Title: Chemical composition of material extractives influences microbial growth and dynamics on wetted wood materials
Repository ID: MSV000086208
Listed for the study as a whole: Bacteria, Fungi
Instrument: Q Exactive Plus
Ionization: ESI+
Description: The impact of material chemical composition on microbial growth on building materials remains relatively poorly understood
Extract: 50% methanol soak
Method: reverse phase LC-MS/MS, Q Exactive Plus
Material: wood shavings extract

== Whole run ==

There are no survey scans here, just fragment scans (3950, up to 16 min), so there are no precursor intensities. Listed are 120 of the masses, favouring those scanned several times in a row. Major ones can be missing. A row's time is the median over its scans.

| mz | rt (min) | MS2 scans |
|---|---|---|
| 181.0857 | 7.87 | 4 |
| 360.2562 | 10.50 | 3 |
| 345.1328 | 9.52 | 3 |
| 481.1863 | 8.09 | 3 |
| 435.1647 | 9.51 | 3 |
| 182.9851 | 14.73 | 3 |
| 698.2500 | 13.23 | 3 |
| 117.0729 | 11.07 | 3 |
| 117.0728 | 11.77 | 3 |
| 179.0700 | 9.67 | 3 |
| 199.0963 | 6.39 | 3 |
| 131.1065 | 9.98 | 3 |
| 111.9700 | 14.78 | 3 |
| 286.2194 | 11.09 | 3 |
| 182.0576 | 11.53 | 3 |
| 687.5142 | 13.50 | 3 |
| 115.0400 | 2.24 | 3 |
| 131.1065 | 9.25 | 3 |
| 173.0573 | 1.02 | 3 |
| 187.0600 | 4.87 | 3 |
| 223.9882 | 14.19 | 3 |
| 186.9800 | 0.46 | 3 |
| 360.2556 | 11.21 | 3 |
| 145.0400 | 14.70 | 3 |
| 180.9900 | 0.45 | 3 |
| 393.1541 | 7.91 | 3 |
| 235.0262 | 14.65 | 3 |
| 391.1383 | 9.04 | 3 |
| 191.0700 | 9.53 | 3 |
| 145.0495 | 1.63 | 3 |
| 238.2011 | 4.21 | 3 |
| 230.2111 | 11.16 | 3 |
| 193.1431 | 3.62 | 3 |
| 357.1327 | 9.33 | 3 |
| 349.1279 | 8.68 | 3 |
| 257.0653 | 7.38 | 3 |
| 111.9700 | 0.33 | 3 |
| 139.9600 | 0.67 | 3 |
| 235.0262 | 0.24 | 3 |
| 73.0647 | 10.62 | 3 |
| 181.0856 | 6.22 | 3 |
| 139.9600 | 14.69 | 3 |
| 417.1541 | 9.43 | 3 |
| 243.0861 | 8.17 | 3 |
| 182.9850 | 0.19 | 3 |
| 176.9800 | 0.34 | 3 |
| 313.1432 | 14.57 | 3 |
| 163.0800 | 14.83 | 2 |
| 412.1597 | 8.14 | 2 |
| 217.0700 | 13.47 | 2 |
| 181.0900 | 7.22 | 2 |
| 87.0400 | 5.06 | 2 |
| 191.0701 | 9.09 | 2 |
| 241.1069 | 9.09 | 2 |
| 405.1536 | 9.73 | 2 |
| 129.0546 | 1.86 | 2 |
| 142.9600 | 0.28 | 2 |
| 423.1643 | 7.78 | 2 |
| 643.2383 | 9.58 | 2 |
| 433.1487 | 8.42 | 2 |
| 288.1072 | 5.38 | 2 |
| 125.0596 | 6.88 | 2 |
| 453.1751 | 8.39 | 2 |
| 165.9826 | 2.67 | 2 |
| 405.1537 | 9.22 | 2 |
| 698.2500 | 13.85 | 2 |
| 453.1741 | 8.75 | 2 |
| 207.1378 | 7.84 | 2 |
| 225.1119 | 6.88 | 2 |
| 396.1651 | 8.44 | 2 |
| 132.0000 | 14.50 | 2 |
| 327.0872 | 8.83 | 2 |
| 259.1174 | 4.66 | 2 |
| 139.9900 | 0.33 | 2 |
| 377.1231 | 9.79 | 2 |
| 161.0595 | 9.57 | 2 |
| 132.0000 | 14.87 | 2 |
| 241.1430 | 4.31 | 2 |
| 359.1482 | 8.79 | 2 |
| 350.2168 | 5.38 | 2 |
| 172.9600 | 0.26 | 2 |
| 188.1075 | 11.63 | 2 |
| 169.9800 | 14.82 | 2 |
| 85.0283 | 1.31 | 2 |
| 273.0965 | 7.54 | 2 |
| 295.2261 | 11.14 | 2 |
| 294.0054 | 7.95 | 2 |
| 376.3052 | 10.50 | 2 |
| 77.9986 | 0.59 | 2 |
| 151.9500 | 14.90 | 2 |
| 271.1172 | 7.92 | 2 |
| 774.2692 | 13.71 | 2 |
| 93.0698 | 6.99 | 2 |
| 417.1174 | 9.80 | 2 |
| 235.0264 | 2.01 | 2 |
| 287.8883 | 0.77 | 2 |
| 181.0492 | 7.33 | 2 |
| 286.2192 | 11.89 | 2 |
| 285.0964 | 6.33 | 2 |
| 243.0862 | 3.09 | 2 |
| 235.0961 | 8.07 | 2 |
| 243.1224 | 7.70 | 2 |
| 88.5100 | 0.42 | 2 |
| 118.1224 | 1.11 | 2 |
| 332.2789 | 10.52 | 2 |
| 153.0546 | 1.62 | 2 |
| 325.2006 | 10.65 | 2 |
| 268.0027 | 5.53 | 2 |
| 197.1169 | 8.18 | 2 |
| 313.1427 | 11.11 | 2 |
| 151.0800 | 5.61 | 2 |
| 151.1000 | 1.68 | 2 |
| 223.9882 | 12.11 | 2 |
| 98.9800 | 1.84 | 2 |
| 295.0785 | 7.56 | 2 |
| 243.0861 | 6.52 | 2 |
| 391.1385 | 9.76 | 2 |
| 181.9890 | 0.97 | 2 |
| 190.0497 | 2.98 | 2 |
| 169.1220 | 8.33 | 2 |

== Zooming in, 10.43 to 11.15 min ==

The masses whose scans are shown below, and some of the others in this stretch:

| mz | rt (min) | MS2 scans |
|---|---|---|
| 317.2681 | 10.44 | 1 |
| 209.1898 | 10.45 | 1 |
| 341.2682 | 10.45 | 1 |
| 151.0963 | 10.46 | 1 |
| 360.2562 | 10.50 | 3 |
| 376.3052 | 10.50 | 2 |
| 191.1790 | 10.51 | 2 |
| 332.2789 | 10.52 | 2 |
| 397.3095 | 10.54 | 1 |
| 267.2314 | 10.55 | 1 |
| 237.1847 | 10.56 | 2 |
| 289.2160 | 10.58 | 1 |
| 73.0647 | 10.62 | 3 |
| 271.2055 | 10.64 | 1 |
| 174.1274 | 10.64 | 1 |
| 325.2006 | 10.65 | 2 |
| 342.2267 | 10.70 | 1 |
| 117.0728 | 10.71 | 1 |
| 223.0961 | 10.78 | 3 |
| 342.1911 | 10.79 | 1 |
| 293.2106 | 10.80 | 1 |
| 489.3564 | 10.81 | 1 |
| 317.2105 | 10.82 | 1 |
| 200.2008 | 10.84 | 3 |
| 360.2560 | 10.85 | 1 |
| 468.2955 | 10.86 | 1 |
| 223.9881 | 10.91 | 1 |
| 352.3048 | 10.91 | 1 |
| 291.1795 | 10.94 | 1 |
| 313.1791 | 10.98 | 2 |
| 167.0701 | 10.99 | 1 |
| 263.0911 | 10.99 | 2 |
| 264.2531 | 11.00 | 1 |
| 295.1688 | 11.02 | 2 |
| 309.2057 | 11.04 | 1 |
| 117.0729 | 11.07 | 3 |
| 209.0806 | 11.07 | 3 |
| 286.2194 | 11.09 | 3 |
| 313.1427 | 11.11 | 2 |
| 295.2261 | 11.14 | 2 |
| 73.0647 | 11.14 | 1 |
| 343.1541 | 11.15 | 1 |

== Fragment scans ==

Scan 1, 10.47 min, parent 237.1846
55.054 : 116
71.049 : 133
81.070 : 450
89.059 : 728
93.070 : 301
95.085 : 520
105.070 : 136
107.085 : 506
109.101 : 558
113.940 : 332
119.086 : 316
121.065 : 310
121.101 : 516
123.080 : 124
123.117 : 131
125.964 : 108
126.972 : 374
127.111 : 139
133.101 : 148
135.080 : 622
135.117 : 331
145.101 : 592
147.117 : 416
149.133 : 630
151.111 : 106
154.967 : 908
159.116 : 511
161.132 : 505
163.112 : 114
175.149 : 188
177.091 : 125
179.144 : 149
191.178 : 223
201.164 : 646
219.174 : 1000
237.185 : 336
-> C15H25O2+; most likely C15H24O2 as [M+H]+. No structure assigned. Estimated probability 0.98.
Peaks: 237.185 C15H25O2+ precursor; 219.174 C15H23O+ (H2O lost); 201.164 C15H21+ (2 H2O lost); 191.178 C14H23+ (CH2O2 lost); 179.144 C12H19O+ (C3H6O lost); 175.149 C13H19+ (C2H6O2 lost); 163.112 C11H15O+ (C4H10O lost); 161.132 C12H17+ (C3H8O2 lost); 159.116 C12H15+; 151.111 C10H15O+ (C5H10O lost); 149.133 C11H17+ (C4H8O2 lost); 147.117 C11H15+ (C4H10O2 lost); 135.117 C10H15+ (C5H10O2 lost); 135.080 C9H11O+ (C6H14O lost); 133.101 C10H13+ (C5H12O2 lost); 127.111 C8H15O+ (C7H10O lost); 123.117 C9H15+ (C6H10O2 lost); 123.080 C8H11O+ (C7H14O lost); 121.101 C9H13+ (C6H12O2 lost); 121.065 C8H9O+ (C7H16O lost); 119.086 C9H11+ (C6H14O2 lost); 109.101 C8H13+ (C7H12O2 lost); 107.085 C8H11+ (C7H14O2 lost); 105.070 C8H9+ (C7H16O2 lost); 95.085 C7H11+ (C8H14O2 lost); 93.070 C7H9+ (C8H16O2 lost); 81.070 C6H9+ (C9H16O2 lost); 71.049 C4H7O+ (C11H18O lost); 55.054 C4H7+ (C11H18O2 lost)

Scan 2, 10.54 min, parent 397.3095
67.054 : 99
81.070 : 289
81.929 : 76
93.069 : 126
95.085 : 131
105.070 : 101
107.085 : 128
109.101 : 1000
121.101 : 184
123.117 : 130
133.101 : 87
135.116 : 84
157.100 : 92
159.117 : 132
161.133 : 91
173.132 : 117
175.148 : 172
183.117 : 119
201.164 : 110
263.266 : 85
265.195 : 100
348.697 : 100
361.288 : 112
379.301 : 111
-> Ion formula probably C27H41O2+. Estimated probability 0.90.
Peaks: 379.301 C27H39O+ (H2O lost); 361.288 C27H37+ (2 H2O lost); 265.195 C20H25+ (C7H16O2 lost); 201.164 C15H21+ (C12H20O2 lost); 183.117 C14H15+; 175.148 C13H19+; 173.132 C13H17+; 161.133 C12H17+; 159.117 C12H15+; 157.100 C12H13+; 135.116 C10H15+; 133.101 C10H13+; 123.117 C9H15+; 121.101 C9H13+; 109.101 C8H13+; 107.085 C8H11+; 105.070 C8H9+; 95.085 C7H11+; 93.069 C7H9+; 81.070 C6H9+; 67.054 C5H7+

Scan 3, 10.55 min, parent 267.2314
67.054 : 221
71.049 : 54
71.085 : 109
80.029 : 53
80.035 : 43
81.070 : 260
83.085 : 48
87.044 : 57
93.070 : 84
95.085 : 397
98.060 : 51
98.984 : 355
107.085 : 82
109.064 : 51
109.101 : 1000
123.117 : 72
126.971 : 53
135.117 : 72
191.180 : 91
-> Ion formula C17H31O2+; adduct and structure open. Estimated probability 0.98.
Peaks: 191.180 C14H23+ (C3H8O2 lost); 135.117 C10H15+ (C7H16O2 lost); 123.117 C9H15+ (C8H16O2 lost); 109.101 C8H13+ (C9H18O2 lost); 109.064 C7H9O+ (C10H22O lost); 107.085 C8H11+ (C9H20O2 lost); 95.085 C7H11+ (C10H20O2 lost); 93.070 C7H9+ (C10H22O2 lost); 87.044 C4H7O2+ (C13H24 lost); 83.085 C6H11+ (C11H20O2 lost); 81.070 C6H9+ (C11H22O2 lost); 71.085 C5H11+ (C12H20O2 lost); 71.049 C4H7O+ (C13H24O lost); 67.054 C5H7+

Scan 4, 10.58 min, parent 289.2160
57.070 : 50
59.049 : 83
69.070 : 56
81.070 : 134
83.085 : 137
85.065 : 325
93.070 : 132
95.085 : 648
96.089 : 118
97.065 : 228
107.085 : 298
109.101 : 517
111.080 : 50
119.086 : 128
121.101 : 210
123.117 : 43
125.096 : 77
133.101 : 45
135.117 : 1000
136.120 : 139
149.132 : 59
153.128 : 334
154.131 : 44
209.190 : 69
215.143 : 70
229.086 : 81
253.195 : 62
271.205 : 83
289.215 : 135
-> Ion formula C19H29O2+; adduct and structure open. Estimated probability 1.00.
Peaks: 289.215 C19H29O2+ precursor; 271.205 C19H27O+ (H2O lost); 253.195 C19H25+ (2 H2O lost); 215.143 C15H19O+ (C4H10O lost); 209.190 C14H25O+ (C5H4O lost); 153.128 C10H17O+ (C9H12O lost); 149.132 C11H17+ (C8H12O2 lost); 135.117 C10H15+ (C9H14O2 lost); 133.101 C10H13+ (C9H16O2 lost); 125.096 C8H13O+ (C11H16O lost); 123.117 C9H15+ (C10H14O2 lost); 121.101 C9H13+ (C10H16O2 lost); 119.086 C9H11+ (C10H18O2 lost); 111.080 C7H11O+ (C12H18O lost); 109.101 C8H13+ (C11H16O2 lost); 107.085 C8H11+ (C11H18O2 lost); 97.065 C6H9O+ (C13H20O lost); 95.085 C7H11+ (C12H18O2 lost); 93.070 C7H9+ (C12H20O2 lost); 85.065 C5H9O+; 83.085 C6H11+; 81.070 C6H9+; 69.070 C5H9+; 59.049 C3H7O+; 57.070 C4H9+

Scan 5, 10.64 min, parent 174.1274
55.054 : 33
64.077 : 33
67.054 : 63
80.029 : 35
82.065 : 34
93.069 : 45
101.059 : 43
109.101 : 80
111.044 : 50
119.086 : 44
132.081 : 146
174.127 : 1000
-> C12H16N+; most likely C12H15N as [M+H]+. No structure assigned. Estimated probability 0.98.
Peaks: 174.127 C12H16N+ precursor; 132.081 C9H10N+ (C3H6 lost); 119.086 C9H11+ (C3H5N lost); 109.101 C8H13+ (C4H3N lost); 93.069 C7H9+ (C5H7N lost); 82.065 C5H8N+ (C7H8 lost); 67.054 C5H7+ (C7H9N lost); 55.054 C4H7+ (C8H9N lost)

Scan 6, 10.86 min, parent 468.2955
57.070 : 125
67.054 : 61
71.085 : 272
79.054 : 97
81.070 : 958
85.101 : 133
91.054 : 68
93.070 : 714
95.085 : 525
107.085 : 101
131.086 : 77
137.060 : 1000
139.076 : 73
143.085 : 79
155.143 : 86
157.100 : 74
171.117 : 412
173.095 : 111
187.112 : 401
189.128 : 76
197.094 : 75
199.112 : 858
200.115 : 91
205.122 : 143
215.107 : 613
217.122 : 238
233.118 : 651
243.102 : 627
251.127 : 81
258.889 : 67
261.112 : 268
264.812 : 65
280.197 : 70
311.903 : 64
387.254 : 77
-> Ion formula probably C25H42NO7+. Estimated probability 0.60.
Peaks: 387.254 C24H35O4+; 251.127 C14H19O4+; 243.102 C15H15O3+; 233.118 C14H17O3+; 217.122 C14H17O2+; 215.107 C14H15O2+; 205.122 C13H17O2+; 199.112 C14H15O+; 197.094 C14H13O+; 189.128 C13H17O+; 187.112 C13H15O+; 173.095 C12H13O+; 171.117 C13H15+; 157.100 C12H13+; 155.143 C10H19O+; 143.085 C11H11+; 139.076 C8H11O2+; 137.060 C8H9O2+; 131.086 C10H11+; 107.085 C8H11+; 95.085 C7H11+; 93.070 C7H9+; 91.054 C7H7+; 85.101 C6H13+; 81.070 C6H9+; 79.054 C6H7+; 71.085 C5H11+; 67.054 C5H7+; 57.070 C4H9+

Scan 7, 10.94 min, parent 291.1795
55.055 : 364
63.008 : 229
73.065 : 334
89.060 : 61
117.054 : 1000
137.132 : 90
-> C14H27O6+; most likely C14H26O6 as [M+H]+. No structure assigned. Estimated probability 0.95.
Candidates for C14H26O6 [M+H]+, with the chance of each: CC(OC(=O)OC(C)(C)C)C(C)OC(=O)OC(C)(C)C 0.08; CC(C)COC(=O)OC(C)C(C)OC(=O)OCC(C)C 0.04; butan-2-yl 3-butan-2-yloxycarbonyloxybutan-2-yl carbonate, CCC(C)OC(=O)OC(C)C(C)OC(=O)OC(C)CC 0.04; none of these 0.84
Peaks: 137.132 C10H17+ (C4H10O6 lost); 117.054 C5H9O3+ (C9H18O3 lost); 89.060 C4H9O2+; 73.065 C4H9O+; 63.008 CH3O3+; 55.055 C4H7+

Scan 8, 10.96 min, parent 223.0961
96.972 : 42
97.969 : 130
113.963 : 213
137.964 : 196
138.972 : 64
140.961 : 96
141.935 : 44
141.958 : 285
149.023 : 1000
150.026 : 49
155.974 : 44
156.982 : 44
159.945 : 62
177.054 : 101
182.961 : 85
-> Tentatively Diethyl phthalate, CCOC(=O)c1ccccc1C(=O)OCC (C12H14O4, [M+H]+). Estimated probability 0.57. Class: Benzene and substituted derivatives.
Candidates for C12H14O4 [M+H]+, with the chance of each: Diethyl phthalate, CCOC(=O)c1ccccc1C(=O)OCC 0.57; none of these 0.43
Peaks: 177.054 C10H9O3+ (C2H6O lost); 149.023 C8H5O3+ (C4H10O lost)

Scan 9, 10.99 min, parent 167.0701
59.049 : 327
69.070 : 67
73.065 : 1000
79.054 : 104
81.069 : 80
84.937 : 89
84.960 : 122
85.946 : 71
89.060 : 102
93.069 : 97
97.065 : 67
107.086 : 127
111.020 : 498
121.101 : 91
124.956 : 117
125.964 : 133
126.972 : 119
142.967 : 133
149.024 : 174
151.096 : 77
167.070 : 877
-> C9H11O3+; most likely C9H10O3 as [M+H]+. No structure assigned.

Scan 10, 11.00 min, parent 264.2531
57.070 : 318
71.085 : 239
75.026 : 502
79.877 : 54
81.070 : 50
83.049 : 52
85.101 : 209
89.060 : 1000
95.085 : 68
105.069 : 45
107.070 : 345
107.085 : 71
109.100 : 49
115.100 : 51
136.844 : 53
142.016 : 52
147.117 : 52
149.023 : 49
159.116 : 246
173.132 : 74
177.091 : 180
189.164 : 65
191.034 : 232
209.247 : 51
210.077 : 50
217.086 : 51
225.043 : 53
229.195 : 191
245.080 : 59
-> Ion formula probably C14H34NO3+. Estimated probability 0.87.
Candidates for C14H30O3 [M+NH4]+, with the chance of each: 2-(2-decoxyethoxy)ethanol, CCCCCCCCCCOCCOCCO 0.10; none of these 0.90
Peaks: 109.100 C8H13+; 107.085 C8H11+; 107.070 C4H11O3+ (C10H23N lost); 95.085 C7H11+; 85.101 C6H13+; 83.049 C5H7O+; 81.070 C6H9+; 71.085 C5H11+; 57.070 C4H9+

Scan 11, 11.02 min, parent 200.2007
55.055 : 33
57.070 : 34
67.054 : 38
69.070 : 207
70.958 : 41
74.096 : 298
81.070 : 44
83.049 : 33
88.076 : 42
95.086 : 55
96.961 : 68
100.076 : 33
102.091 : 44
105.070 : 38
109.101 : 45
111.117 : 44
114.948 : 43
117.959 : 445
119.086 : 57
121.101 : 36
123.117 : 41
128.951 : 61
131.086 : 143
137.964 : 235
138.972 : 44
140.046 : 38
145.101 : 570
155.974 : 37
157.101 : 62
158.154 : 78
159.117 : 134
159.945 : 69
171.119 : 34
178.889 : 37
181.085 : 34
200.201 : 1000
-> C12H26NO+; most likely C12H25NO as [M+H]+. No structure assigned. Much of the strong signal is not assigned to this ion.

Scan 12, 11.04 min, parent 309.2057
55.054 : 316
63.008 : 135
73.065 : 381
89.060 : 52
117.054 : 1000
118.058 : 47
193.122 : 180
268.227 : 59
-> C18H29O4+; most likely C18H28O4 as [M+H]+. No structure assigned. Estimated probability 0.80.
Peaks: 193.122 C12H17O2+ (C6H12O2 lost); 117.054 C5H9O3+ (C13H20O lost); 73.065 C4H9O+; 63.008 CH3O3+; 55.054 C4H7+

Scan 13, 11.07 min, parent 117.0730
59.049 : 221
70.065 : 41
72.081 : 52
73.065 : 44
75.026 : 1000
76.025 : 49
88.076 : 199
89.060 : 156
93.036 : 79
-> Losses from the precursor: C3H6 to 75.026.

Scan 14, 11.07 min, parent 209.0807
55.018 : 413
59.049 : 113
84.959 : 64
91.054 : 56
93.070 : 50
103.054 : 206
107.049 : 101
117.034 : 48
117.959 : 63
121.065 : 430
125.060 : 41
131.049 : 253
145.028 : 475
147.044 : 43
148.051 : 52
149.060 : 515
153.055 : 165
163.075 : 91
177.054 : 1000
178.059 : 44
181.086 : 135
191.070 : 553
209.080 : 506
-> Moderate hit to Sinapaldehyde, COc1cc(C=CC=O)cc(OC)c1O; C11H12O4 as [M+H]+. The formula is firmer than the structure. Compound class: Benzenoids / Phenols.
Peaks: 209.080 C11H13O4+ precursor; 191.070 C11H11O3+ (H2O lost); 177.054 C10H9O3+ (CH4O lost); 153.055 C8H9O3+ (C3H4O lost); 149.060 C9H9O2+ (C2H4O2 lost); 147.044 C9H7O2+ (C2H6O2 lost); 145.028 C9H5O2+; 131.049 C9H7O+ (C2H6O3 lost); 121.065 C8H9O+ (C3H4O3 lost); 117.034 C8H5O+ (C3H8O3 lost); 107.049 C7H7O+ (C4H6O3 lost); 103.054 C8H7+ (C3H6O4 lost); 93.070 C7H9+ (C4H4O4 lost); 91.054 C7H7+ (C4H6O4 lost); 55.018 C3H3O+ (C8H10O3 lost)

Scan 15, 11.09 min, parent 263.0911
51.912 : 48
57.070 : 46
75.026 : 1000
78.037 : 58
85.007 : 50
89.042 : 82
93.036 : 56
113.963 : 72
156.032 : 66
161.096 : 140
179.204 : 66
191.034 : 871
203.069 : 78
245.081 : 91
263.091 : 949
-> C14H15O5+; most likely C14H14O5 as [M+H]+. No structure assigned. Estimated probability 0.85. Class: Coumarins and derivatives.
Peaks: 263.091 C14H15O5+ precursor; 245.081 C14H13O4+ (H2O lost); 203.069 C12H11O3+ (C2H4O2 lost); 191.034 C10H7O4+ (C4H8O lost); 161.096 C11H13O+ (C3H2O4 lost); 57.070 C4H9+

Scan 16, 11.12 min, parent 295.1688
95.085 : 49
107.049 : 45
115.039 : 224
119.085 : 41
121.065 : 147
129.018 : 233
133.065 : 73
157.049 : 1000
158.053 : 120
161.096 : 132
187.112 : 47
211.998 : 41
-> Ion formula probably C20H23O2+. Another ion of the same compound would help confirm this. Much of the strong signal is not assigned to this ion.

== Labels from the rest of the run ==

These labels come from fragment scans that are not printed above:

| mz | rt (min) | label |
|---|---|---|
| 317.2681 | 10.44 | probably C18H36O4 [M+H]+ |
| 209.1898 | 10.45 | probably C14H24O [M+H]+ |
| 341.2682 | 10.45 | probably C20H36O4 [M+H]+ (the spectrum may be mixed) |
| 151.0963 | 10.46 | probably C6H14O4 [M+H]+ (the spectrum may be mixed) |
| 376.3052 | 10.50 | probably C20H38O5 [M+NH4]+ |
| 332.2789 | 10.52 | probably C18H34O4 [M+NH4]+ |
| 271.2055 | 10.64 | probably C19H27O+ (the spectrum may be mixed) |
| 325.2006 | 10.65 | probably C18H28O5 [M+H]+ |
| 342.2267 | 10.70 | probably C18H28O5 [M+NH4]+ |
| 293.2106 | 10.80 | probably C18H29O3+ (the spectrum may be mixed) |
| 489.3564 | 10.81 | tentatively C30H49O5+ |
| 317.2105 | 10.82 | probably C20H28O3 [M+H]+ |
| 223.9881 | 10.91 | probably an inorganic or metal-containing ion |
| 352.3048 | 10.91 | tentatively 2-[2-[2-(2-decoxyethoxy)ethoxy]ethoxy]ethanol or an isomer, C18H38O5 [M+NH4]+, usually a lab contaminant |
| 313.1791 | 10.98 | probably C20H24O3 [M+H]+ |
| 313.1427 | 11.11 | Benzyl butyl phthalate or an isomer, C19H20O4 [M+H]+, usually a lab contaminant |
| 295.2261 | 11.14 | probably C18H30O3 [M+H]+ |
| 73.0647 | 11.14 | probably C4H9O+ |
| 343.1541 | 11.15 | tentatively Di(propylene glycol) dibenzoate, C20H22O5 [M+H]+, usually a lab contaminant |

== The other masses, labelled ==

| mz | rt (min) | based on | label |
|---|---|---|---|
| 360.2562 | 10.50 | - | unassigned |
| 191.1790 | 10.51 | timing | probably [M+H-H2O]+ of the molecule that gives 209.1898 (C14H24O) |
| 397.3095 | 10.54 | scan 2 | tentatively C27H41O2+ |
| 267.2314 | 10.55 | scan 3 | C17H31O2+ |
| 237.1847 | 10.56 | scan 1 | probably C15H24O2 [M+H]+ |
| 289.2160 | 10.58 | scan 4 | C19H29O2+ |
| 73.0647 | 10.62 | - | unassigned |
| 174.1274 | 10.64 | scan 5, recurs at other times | probably C12H15N [M+H]+ (perhaps background, or a peak's tail) |
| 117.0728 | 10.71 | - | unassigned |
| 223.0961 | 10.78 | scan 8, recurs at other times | tentatively Diethyl phthalate, C12H14O4 [M+H]+, usually a lab contaminant (perhaps background, or a peak's tail) |
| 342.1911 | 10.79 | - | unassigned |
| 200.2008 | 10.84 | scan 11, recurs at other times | probably C12H25NO [M+H]+ (the spectrum may be mixed) (perhaps background, or a peak's tail) |
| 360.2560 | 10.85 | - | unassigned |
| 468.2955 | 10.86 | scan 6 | tentatively C25H42NO7+ |
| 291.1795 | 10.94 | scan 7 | probably C14H26O6 [M+H]+ |
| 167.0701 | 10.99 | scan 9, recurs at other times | probably C9H10O3 [M+H]+ (perhaps background, or a peak's tail) |
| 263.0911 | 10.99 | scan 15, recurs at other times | probably C14H14O5 [M+H]+ (perhaps background, or a peak's tail) |
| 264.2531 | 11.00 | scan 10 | tentatively C14H34NO3+ |
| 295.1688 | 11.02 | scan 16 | tentatively C20H23O2+ (the spectrum may be mixed) |
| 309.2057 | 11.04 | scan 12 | probably C18H28O4 [M+H]+ |
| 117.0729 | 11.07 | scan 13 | unassigned |
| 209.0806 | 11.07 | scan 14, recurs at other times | tentatively Sinapaldehyde or an isomer, C11H12O4 [M+H]+ (perhaps background, or a peak's tail) |
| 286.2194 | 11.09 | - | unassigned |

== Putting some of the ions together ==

- At 10.45 min, 2 masses probably come from one molecule, C14H24O: 209.1898 [M+H]+ and 191.1790 [M+H-H2O]+.